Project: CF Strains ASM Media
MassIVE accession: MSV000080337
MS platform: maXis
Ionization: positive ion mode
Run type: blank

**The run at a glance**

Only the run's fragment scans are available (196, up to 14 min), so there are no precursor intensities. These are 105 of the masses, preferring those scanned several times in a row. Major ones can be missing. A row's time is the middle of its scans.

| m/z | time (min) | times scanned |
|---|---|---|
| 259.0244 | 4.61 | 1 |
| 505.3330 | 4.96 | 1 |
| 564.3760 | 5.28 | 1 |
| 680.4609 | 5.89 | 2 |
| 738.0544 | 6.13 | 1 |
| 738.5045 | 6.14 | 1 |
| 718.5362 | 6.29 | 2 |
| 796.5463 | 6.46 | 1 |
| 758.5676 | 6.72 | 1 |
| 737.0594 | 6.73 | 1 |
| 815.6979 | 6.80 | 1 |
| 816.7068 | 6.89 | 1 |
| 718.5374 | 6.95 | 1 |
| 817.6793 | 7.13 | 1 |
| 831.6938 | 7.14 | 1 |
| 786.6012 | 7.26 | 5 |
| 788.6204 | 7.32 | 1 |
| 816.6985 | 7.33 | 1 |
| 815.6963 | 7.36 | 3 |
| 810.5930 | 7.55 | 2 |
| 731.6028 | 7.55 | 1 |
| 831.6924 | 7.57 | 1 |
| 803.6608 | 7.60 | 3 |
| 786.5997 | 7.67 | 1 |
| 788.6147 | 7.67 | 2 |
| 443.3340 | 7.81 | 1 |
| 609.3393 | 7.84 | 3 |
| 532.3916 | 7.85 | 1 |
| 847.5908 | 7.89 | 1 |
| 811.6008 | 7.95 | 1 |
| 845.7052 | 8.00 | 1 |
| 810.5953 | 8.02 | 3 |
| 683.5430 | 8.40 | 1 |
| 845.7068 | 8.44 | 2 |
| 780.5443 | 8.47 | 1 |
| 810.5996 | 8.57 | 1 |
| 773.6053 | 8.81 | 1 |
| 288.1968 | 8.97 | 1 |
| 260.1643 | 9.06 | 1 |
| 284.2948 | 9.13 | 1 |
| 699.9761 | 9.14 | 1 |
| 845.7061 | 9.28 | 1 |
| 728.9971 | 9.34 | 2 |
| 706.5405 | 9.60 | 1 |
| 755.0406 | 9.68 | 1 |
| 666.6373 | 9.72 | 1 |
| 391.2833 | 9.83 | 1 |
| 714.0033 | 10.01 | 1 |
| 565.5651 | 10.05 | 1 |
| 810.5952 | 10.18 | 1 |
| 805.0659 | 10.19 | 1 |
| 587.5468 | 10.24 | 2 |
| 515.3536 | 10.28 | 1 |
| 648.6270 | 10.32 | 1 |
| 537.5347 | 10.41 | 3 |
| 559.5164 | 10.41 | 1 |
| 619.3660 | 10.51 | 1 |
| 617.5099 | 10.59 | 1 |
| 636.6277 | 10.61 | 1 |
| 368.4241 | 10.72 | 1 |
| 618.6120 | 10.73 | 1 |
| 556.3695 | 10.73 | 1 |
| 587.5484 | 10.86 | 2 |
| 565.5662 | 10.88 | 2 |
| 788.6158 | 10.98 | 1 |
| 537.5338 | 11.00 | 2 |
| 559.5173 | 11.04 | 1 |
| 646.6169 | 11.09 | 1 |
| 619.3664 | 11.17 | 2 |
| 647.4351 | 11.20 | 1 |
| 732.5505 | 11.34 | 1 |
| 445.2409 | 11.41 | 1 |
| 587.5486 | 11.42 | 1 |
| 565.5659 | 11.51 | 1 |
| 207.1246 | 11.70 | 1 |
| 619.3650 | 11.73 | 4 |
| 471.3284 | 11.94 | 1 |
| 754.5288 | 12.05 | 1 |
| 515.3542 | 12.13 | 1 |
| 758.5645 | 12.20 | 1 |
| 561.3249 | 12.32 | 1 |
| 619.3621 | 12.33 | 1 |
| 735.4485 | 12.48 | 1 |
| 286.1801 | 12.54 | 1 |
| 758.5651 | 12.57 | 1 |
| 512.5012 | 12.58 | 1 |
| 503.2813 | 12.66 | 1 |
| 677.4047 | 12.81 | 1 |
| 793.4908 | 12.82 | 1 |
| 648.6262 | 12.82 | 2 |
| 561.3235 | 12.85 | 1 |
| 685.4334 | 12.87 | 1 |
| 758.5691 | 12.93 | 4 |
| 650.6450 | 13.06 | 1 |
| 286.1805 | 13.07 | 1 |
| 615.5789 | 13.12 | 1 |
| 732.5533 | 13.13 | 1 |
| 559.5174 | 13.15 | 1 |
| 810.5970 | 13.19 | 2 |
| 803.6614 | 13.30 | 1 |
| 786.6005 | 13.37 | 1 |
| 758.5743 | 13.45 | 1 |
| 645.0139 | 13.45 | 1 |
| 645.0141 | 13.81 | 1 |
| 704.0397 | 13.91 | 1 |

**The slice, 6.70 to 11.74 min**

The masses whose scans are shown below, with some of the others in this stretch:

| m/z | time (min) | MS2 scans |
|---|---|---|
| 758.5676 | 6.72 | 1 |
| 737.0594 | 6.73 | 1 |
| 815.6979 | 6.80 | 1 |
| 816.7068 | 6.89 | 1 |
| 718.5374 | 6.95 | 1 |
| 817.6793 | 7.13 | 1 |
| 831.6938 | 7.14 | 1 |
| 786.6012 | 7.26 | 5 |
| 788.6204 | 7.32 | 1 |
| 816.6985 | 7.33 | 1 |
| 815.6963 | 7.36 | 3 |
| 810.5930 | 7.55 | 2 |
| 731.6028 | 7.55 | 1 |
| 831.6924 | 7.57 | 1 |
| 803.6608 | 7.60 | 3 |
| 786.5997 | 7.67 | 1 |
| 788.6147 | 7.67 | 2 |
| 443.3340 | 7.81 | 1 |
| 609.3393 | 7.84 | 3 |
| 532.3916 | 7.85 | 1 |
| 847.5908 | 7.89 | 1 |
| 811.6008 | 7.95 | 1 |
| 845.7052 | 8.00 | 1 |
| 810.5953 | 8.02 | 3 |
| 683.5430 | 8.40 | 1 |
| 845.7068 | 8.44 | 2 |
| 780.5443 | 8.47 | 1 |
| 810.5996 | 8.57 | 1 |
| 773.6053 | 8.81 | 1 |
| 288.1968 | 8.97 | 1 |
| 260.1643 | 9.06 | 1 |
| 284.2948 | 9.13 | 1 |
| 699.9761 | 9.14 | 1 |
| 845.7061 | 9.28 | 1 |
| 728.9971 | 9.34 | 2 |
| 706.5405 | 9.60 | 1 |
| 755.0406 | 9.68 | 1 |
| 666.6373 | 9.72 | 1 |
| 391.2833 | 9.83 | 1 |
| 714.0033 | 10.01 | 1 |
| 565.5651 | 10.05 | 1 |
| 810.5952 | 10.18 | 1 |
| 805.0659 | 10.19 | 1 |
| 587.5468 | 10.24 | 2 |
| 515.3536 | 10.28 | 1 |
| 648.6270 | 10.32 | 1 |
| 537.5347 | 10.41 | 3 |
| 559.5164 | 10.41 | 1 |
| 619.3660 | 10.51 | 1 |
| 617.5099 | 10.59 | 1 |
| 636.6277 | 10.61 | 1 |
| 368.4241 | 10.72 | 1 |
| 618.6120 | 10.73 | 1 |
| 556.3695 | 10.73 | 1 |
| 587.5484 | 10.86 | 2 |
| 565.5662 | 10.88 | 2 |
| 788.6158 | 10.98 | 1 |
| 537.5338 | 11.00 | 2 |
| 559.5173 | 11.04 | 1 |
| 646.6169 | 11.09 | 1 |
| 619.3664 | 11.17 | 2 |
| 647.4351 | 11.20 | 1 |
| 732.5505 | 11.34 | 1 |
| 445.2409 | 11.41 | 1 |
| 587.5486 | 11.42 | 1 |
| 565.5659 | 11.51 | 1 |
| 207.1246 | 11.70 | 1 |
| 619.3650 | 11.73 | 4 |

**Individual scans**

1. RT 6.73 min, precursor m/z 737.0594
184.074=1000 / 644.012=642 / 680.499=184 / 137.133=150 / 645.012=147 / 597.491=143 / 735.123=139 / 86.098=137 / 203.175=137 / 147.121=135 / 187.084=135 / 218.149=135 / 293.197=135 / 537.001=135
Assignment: Fragments with one fitting formula: 137.133 C10H17+, 86.098 C5H12N+.

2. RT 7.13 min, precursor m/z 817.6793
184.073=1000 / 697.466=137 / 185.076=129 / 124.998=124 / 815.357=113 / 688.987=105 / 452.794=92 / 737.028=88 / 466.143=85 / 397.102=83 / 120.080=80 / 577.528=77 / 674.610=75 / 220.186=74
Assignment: Tentative composition C46H94N2O7P+. Estimated probability 0.74.
Annotated peaks:
674.610 C43H80NO4+
124.998 C4HN2O3+
120.080 C8H10N+

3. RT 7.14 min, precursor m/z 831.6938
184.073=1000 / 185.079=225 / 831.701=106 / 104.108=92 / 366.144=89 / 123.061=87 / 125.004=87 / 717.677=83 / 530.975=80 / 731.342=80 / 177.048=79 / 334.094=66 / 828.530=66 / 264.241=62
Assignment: Tentative composition C47H96N2O7P+. Estimated probability 0.74.
Annotated peaks:
831.701 C47H96N2O7P+ (precursor)
104.108 C5H14NO+

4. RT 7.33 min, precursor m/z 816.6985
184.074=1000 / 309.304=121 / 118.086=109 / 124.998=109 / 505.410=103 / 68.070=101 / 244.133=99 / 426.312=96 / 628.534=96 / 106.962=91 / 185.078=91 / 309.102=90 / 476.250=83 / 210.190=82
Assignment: Tentative composition C47H96N2O6P+. What was isolated is the M+1 isotope of that ion. Estimated probability 0.66.

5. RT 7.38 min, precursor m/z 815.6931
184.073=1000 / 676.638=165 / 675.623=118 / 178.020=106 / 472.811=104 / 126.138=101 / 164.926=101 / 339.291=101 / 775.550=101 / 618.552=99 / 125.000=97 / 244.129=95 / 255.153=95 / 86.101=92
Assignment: A weak lead: SM 42:1;O2, C47H95N2O6P, [M+H]+. This scan alone may not settle the call. Estimated probability 0.67.
Annotated peaks:
676.638 C40H87NO4P+ (loss of C7H9NO2)
244.129 C8H23NO5P+
125.000 C2H6O4P+

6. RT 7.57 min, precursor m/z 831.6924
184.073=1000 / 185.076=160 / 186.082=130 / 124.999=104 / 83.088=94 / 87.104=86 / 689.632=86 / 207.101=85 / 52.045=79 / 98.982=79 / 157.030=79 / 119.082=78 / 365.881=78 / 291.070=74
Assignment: Probably SM 42:1;O3, C47H95N2O7P, as [M+H]+. Estimated probability 0.74.
Annotated peaks:
207.101 C12H15O3+
119.082 C4H11N2O2+

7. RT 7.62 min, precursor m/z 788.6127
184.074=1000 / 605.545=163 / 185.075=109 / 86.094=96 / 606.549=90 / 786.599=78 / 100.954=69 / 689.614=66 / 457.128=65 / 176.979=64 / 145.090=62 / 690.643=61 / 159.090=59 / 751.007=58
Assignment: Tentative composition C44H87NO8P+. Estimated probability 0.74.
Annotated peaks:
690.643 C44H84NO4+ (loss of H3PO4)
606.549 C38H72NO4+ (loss of C6H15O4P)

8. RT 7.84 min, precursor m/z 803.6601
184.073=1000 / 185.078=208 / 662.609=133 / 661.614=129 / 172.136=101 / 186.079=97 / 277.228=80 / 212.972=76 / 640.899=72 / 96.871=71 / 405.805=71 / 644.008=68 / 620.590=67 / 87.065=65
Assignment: Tentative composition C45H92N2O7P+.
Annotated peaks:
662.609 C42H80NO4+

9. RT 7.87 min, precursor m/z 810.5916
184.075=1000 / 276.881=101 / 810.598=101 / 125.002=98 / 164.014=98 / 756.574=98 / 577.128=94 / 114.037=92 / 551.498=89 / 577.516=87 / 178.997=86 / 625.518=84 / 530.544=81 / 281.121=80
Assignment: Tentative composition C44H86NNaO8P+. This ion alone may not settle the call. Estimated probability 0.63.

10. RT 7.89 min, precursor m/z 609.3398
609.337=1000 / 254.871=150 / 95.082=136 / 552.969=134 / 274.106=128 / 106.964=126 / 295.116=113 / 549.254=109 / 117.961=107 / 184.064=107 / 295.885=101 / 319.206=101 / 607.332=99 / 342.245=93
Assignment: Tentative composition C34H50NaO8+. This ion alone may not settle the call.

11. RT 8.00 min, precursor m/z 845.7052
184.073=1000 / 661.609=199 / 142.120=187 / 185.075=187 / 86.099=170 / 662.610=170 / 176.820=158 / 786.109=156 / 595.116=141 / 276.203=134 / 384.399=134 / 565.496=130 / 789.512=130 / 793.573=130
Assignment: Tentative composition C48H98N2O7P+. This scan alone may not settle the call.

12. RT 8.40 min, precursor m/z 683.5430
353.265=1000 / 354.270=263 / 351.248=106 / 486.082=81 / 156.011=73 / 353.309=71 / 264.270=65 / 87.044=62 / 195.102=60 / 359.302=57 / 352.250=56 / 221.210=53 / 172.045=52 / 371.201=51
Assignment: The ion is C38H76NaO8+. This scan alone may not settle the call. Estimated probability 0.92.
Annotated peaks:
353.265 C19H38NaO4+
351.248 C19H36NaO4+
195.102 C11H15O3+
87.044 C4H7O2+

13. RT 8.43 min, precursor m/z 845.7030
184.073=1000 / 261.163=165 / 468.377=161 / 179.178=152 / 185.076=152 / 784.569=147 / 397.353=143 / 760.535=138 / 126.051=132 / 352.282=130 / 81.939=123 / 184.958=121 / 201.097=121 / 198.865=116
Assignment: Tentative composition C48H98N2O7P+. This scan alone may not settle the call. Estimated probability 0.72.
Annotated peaks:
352.282 C21H38NO3+

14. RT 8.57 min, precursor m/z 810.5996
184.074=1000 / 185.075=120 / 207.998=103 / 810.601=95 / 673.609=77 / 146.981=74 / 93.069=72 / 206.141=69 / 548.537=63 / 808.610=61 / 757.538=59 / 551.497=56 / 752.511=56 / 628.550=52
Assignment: Probably PC 38:4, C46H84NO8P, as [M+H]+. Estimated probability 0.81.
Annotated peaks:
810.601 C46H85NO8P+ (precursor)
206.141 C9H20NO4+
93.069 C7H9+

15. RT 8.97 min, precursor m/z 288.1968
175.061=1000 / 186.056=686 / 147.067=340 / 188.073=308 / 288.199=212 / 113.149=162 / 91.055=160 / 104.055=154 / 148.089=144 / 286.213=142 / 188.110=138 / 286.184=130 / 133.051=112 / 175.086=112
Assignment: The ion is C18H26NO2+. Some main peaks are unassigned, so the spectrum may be mixed.

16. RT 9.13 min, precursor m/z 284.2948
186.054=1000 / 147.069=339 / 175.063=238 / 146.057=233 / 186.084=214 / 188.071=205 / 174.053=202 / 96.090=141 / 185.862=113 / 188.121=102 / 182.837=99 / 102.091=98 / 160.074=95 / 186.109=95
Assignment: Tentative composition C18H38NO+. Some main peaks are unassigned, so the spectrum may be mixed.

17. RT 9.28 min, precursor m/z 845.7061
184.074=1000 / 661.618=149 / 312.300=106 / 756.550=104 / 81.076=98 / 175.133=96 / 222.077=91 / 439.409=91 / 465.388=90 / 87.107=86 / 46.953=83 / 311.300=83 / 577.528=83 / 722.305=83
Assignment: Probably PC O-40:2, C48H94NO7P, as [M+NH4]+. This scan alone may not settle the call. Estimated probability 0.70.
Annotated peaks:
661.618 C43H81O4+
222.077 C11H12NO4+
175.133 C9H19O3+

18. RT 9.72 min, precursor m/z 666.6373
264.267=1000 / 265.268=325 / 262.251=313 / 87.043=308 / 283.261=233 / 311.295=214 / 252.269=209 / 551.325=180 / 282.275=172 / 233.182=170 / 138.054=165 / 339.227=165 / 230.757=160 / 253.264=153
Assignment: Tentative composition C42H84NO4+.

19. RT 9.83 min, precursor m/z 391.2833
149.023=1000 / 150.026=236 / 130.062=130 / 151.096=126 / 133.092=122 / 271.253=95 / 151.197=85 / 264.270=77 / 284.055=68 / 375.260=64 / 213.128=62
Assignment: Tentative composition C24H39O4+. Estimated probability 0.66. Likely class: Benzene and substituted derivatives.
Annotated peaks:
213.128 C15H17O+
151.096 C6H15O4+
149.023 C8H5O3+

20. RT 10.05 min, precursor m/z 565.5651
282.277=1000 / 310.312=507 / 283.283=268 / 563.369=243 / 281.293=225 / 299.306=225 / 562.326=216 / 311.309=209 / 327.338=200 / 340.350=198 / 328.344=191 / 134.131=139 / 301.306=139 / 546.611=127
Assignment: The ion is C36H73N2O2+. This scan alone may not settle the call.

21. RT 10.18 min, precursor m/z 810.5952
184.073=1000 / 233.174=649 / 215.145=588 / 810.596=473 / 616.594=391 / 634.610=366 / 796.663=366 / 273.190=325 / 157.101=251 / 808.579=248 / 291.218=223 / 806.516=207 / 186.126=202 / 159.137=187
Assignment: A weak lead: PC 38:4, C46H84NO8P, [M+H]+. This scan alone may not settle the call. Estimated probability 0.61.
Annotated peaks:
810.596 C46H85NO8P+ (precursor)
291.218 C15H31O5+
233.174 C12H25O4+
215.145 C15H19O+
186.126 C13H16N+
159.137 C9H19O2+
157.101 C12H13+

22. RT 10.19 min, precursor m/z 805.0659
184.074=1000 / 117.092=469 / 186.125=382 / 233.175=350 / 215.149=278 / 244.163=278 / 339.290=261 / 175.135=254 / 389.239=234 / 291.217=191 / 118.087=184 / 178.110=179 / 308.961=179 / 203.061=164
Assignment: Fragments with one fitting formula: 118.087 C5H12NO2+, 117.092 C6H13O2+.

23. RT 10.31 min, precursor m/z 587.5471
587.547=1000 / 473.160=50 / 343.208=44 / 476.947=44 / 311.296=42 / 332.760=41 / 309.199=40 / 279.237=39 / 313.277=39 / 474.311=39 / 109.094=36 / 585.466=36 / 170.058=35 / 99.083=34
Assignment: The ion is C36H72N2NaO2+. This ion alone may not settle the call.

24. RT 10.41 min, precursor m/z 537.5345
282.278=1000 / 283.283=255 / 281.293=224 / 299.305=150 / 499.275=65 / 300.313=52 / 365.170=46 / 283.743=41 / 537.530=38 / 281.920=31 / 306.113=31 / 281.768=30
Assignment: Ion C34H69N2O2+, likely [M+H]+ of C34H68N2O2; structure open. This scan alone may not settle the call. Estimated probability 0.70.
Annotated peaks:
537.530 C34H69N2O2+ (precursor)
299.305 C18H39N2O+
282.278 C18H36NO+
281.293 C18H37N2+
Chance of each structure for C34H68N2O2 [M+H]+:
N-[2-(hexadecanoylamino)ethyl]hexadecanamide, CCCCCCCCCCCCCCCC(=O)NCCNC(=O)CCCCCCCCCCCCCCC, p=0.24
not listed, p=0.76

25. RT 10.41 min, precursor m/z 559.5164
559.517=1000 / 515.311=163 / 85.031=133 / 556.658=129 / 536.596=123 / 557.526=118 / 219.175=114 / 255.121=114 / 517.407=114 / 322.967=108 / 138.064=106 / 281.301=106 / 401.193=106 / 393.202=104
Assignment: Elutes with scan 24, and the two masses fit one molecule, C34H68N2O2, as [M+H]+ there and [M+Na]+ here. That would make the ion C34H68N2NaO2+.

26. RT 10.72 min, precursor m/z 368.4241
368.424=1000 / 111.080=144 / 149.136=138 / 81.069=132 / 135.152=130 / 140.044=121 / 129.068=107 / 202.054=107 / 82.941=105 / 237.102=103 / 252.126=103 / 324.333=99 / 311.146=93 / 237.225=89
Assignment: Tentative composition C25H54N+. This scan alone may not settle the call.

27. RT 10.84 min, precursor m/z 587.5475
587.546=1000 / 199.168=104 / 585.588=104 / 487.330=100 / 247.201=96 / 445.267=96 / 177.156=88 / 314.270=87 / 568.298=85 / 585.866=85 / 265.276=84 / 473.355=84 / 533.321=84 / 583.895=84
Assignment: Tentative composition C36H72N2NaO2+. This ion alone may not settle the call.

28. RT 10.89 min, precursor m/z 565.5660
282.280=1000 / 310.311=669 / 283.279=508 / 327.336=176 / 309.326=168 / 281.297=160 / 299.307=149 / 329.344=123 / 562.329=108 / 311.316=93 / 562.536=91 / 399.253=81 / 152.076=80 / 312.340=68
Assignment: Tentative composition C36H73N2O2+. Estimated probability 0.57.
Annotated peaks:
329.344 C21H45O2+
327.336 C20H43N2O+
310.311 C20H40NO+
309.326 C20H41N2+
299.307 C18H39N2O+
282.280 C18H36NO+
281.297 C18H37N2+
Chance of each structure for C36H72N2O2 [M+H]+:
N-[2-(hexadecanoylamino)ethyl]octadecanamide, CCCCCCCCCCCCCCCCCC(=O)NCCNC(=O)CCCCCCCCCCCCCCC, p=0.20
N-[4-(hexadecanoylamino)butyl]hexadecanamide, CCCCCCCCCCCCCCCC(=O)NCCCCNC(=O)CCCCCCCCCCCCCCC, p=0.06
not listed, p=0.74

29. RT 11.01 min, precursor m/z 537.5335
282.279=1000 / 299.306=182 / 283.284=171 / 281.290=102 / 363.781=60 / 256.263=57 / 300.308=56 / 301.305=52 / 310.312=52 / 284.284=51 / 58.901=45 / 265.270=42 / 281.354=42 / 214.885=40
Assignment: Ion C34H69N2O2+, likely [M+H]+ of C34H68N2O2; structure open. This scan alone may not settle the call. Estimated probability 0.70.
Annotated peaks:
310.312 C20H40NO+
299.306 C18H39N2O+
282.279 C18H36NO+
256.263 C16H34NO+
Chance of each structure for C34H68N2O2 [M+H]+:
N-[2-(hexadecanoylamino)ethyl]hexadecanamide, CCCCCCCCCCCCCCCC(=O)NCCNC(=O)CCCCCCCCCCCCCCC, p=0.21
2-hexyl-N-[2-(2-hexyldecanoylamino)ethyl]decanamide, CCCCCCCCC(CCCCCC)C(=O)NCCNC(=O)C(CCCCCC)CCCCCCCC, p=0.03
not listed, p=0.76

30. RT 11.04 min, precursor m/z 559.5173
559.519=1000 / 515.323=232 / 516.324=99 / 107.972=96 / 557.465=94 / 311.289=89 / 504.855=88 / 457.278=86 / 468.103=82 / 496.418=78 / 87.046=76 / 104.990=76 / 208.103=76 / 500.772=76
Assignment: Elutes with scan 29, and together they fit one molecule, C34H68N2O2, as [M+H]+ there and [M+Na]+ here. So this ion is probably C34H68N2NaO2+.

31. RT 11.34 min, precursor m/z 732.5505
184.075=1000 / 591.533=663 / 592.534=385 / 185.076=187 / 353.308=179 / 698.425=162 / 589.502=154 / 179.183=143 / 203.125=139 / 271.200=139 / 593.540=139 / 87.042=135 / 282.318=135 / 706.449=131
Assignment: Tentative composition C40H79NO8P+. Estimated probability 0.86. Likely class: Glycerophospholipids.
Annotated peaks:
592.534 C37H70NO4+ (loss of C3H9O4P)
591.533 C38H71O4+ (loss of C2H8NO4P)
282.318 C19H40N+

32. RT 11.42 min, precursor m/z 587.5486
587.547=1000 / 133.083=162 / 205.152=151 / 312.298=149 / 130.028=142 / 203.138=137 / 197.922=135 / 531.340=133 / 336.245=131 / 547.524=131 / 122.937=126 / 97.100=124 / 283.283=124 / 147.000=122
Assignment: Tentative composition C36H72N2NaO2+. This ion alone may not settle the call. Some main peaks are unassigned, so the spectrum may be mixed.

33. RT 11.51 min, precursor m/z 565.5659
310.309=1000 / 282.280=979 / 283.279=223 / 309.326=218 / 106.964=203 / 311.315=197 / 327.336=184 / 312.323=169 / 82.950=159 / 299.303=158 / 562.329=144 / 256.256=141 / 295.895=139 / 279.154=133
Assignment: Tentative composition C36H73N2O2+.

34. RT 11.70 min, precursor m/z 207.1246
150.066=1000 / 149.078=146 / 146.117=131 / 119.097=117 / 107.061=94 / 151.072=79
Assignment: Formula candidates: C10H15N4O+ 0.40.

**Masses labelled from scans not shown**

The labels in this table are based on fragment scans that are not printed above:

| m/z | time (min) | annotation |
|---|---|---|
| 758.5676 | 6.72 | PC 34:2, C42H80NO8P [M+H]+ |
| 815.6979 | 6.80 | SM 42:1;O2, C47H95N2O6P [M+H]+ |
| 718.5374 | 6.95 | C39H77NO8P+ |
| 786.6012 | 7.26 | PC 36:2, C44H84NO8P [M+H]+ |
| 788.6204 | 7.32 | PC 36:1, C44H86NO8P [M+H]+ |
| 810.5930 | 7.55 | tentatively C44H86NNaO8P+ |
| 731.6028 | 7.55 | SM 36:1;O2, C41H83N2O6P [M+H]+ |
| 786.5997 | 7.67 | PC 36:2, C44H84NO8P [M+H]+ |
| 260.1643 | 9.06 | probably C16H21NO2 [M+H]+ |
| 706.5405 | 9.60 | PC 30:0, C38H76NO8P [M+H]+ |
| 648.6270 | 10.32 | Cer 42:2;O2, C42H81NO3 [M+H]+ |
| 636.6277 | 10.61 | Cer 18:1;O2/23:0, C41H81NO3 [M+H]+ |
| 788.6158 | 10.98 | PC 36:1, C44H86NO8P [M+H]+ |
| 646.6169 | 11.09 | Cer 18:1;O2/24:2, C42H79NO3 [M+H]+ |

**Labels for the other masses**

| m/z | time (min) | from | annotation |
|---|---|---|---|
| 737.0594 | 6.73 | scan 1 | unknown |
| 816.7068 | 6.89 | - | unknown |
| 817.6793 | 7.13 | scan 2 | tentatively C46H94N2O7P+ |
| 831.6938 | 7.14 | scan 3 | tentatively C47H96N2O7P+ |
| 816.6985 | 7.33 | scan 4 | perhaps an isotope peak of C47H96N2O6P+ |
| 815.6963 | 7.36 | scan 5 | tentatively SM 42:1;O2, C47H95N2O6P [M+H]+ |
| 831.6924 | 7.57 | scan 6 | likely SM 42:1;O3, C47H95N2O7P [M+H]+ |
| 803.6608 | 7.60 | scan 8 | tentatively C45H92N2O7P+ |
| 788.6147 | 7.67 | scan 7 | tentatively C44H87NO8P+ |
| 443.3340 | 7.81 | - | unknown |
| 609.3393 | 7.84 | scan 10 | tentatively C34H50NaO8+ |
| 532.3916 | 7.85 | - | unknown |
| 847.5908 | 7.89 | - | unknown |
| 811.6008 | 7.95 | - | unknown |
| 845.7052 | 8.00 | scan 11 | tentatively C48H98N2O7P+ |
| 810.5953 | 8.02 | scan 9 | tentatively C44H86NNaO8P+ |
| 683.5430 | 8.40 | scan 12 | probably C38H76NaO8+ |
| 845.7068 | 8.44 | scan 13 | tentatively C48H98N2O7P+ |
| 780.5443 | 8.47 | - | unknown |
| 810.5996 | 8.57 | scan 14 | likely PC 38:4, C46H84NO8P [M+H]+ |
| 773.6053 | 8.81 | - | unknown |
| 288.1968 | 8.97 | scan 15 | probably C18H26NO2+ (the spectrum may be mixed) |
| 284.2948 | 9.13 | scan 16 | tentatively C18H38NO+ (the spectrum may be mixed) |
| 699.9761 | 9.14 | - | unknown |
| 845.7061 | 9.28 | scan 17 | likely PC O-40:2, C48H94NO7P [M+NH4]+ |
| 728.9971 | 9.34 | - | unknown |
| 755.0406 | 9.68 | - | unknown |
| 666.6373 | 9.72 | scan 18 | tentatively C42H84NO4+ |
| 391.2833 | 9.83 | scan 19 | tentatively C24H39O4+ |
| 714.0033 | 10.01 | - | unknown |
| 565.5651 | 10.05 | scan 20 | probably C36H73N2O2+ |
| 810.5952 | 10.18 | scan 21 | tentatively PC 38:4, C46H84NO8P [M+H]+ |
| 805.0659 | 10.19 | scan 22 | unknown |
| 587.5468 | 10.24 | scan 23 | probably C36H72N2NaO2+ |
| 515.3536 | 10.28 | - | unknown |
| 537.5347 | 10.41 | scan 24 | probably C34H68N2O2 [M+H]+ |
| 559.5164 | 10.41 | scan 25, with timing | probably [M+Na]+ of the molecule that gives 537.5347 (C34H68N2O2) |
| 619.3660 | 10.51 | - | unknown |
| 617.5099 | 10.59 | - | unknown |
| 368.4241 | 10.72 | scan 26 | tentatively C25H54N+ |
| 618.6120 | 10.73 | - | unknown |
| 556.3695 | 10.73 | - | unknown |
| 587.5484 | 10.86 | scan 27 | tentatively C36H72N2NaO2+ |
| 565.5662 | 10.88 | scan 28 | tentatively C36H73N2O2+ |
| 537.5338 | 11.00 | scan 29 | probably C34H68N2O2 [M+H]+ |
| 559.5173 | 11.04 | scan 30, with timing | probably [M+Na]+ of the molecule that gives 537.5338 (C34H68N2O2) |
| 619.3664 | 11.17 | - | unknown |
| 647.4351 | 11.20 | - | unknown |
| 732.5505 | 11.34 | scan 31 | tentatively C40H79NO8P+ |
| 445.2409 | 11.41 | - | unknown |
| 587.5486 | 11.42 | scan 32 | tentatively C36H72N2NaO2+ (the spectrum may be mixed) |
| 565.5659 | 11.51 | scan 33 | tentatively C36H73N2O2+ |
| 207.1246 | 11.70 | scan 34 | unknown |
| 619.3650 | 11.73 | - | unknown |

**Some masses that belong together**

- At 10.41 min, 2 masses probably come from one molecule, C34H68N2O2: 537.5347 [M+H]+ and 559.5164 [M+Na]+.
- At 11.00 min, 2 masses probably come from one molecule, C34H68N2O2: 537.5338 [M+H]+ and 559.5173 [M+Na]+.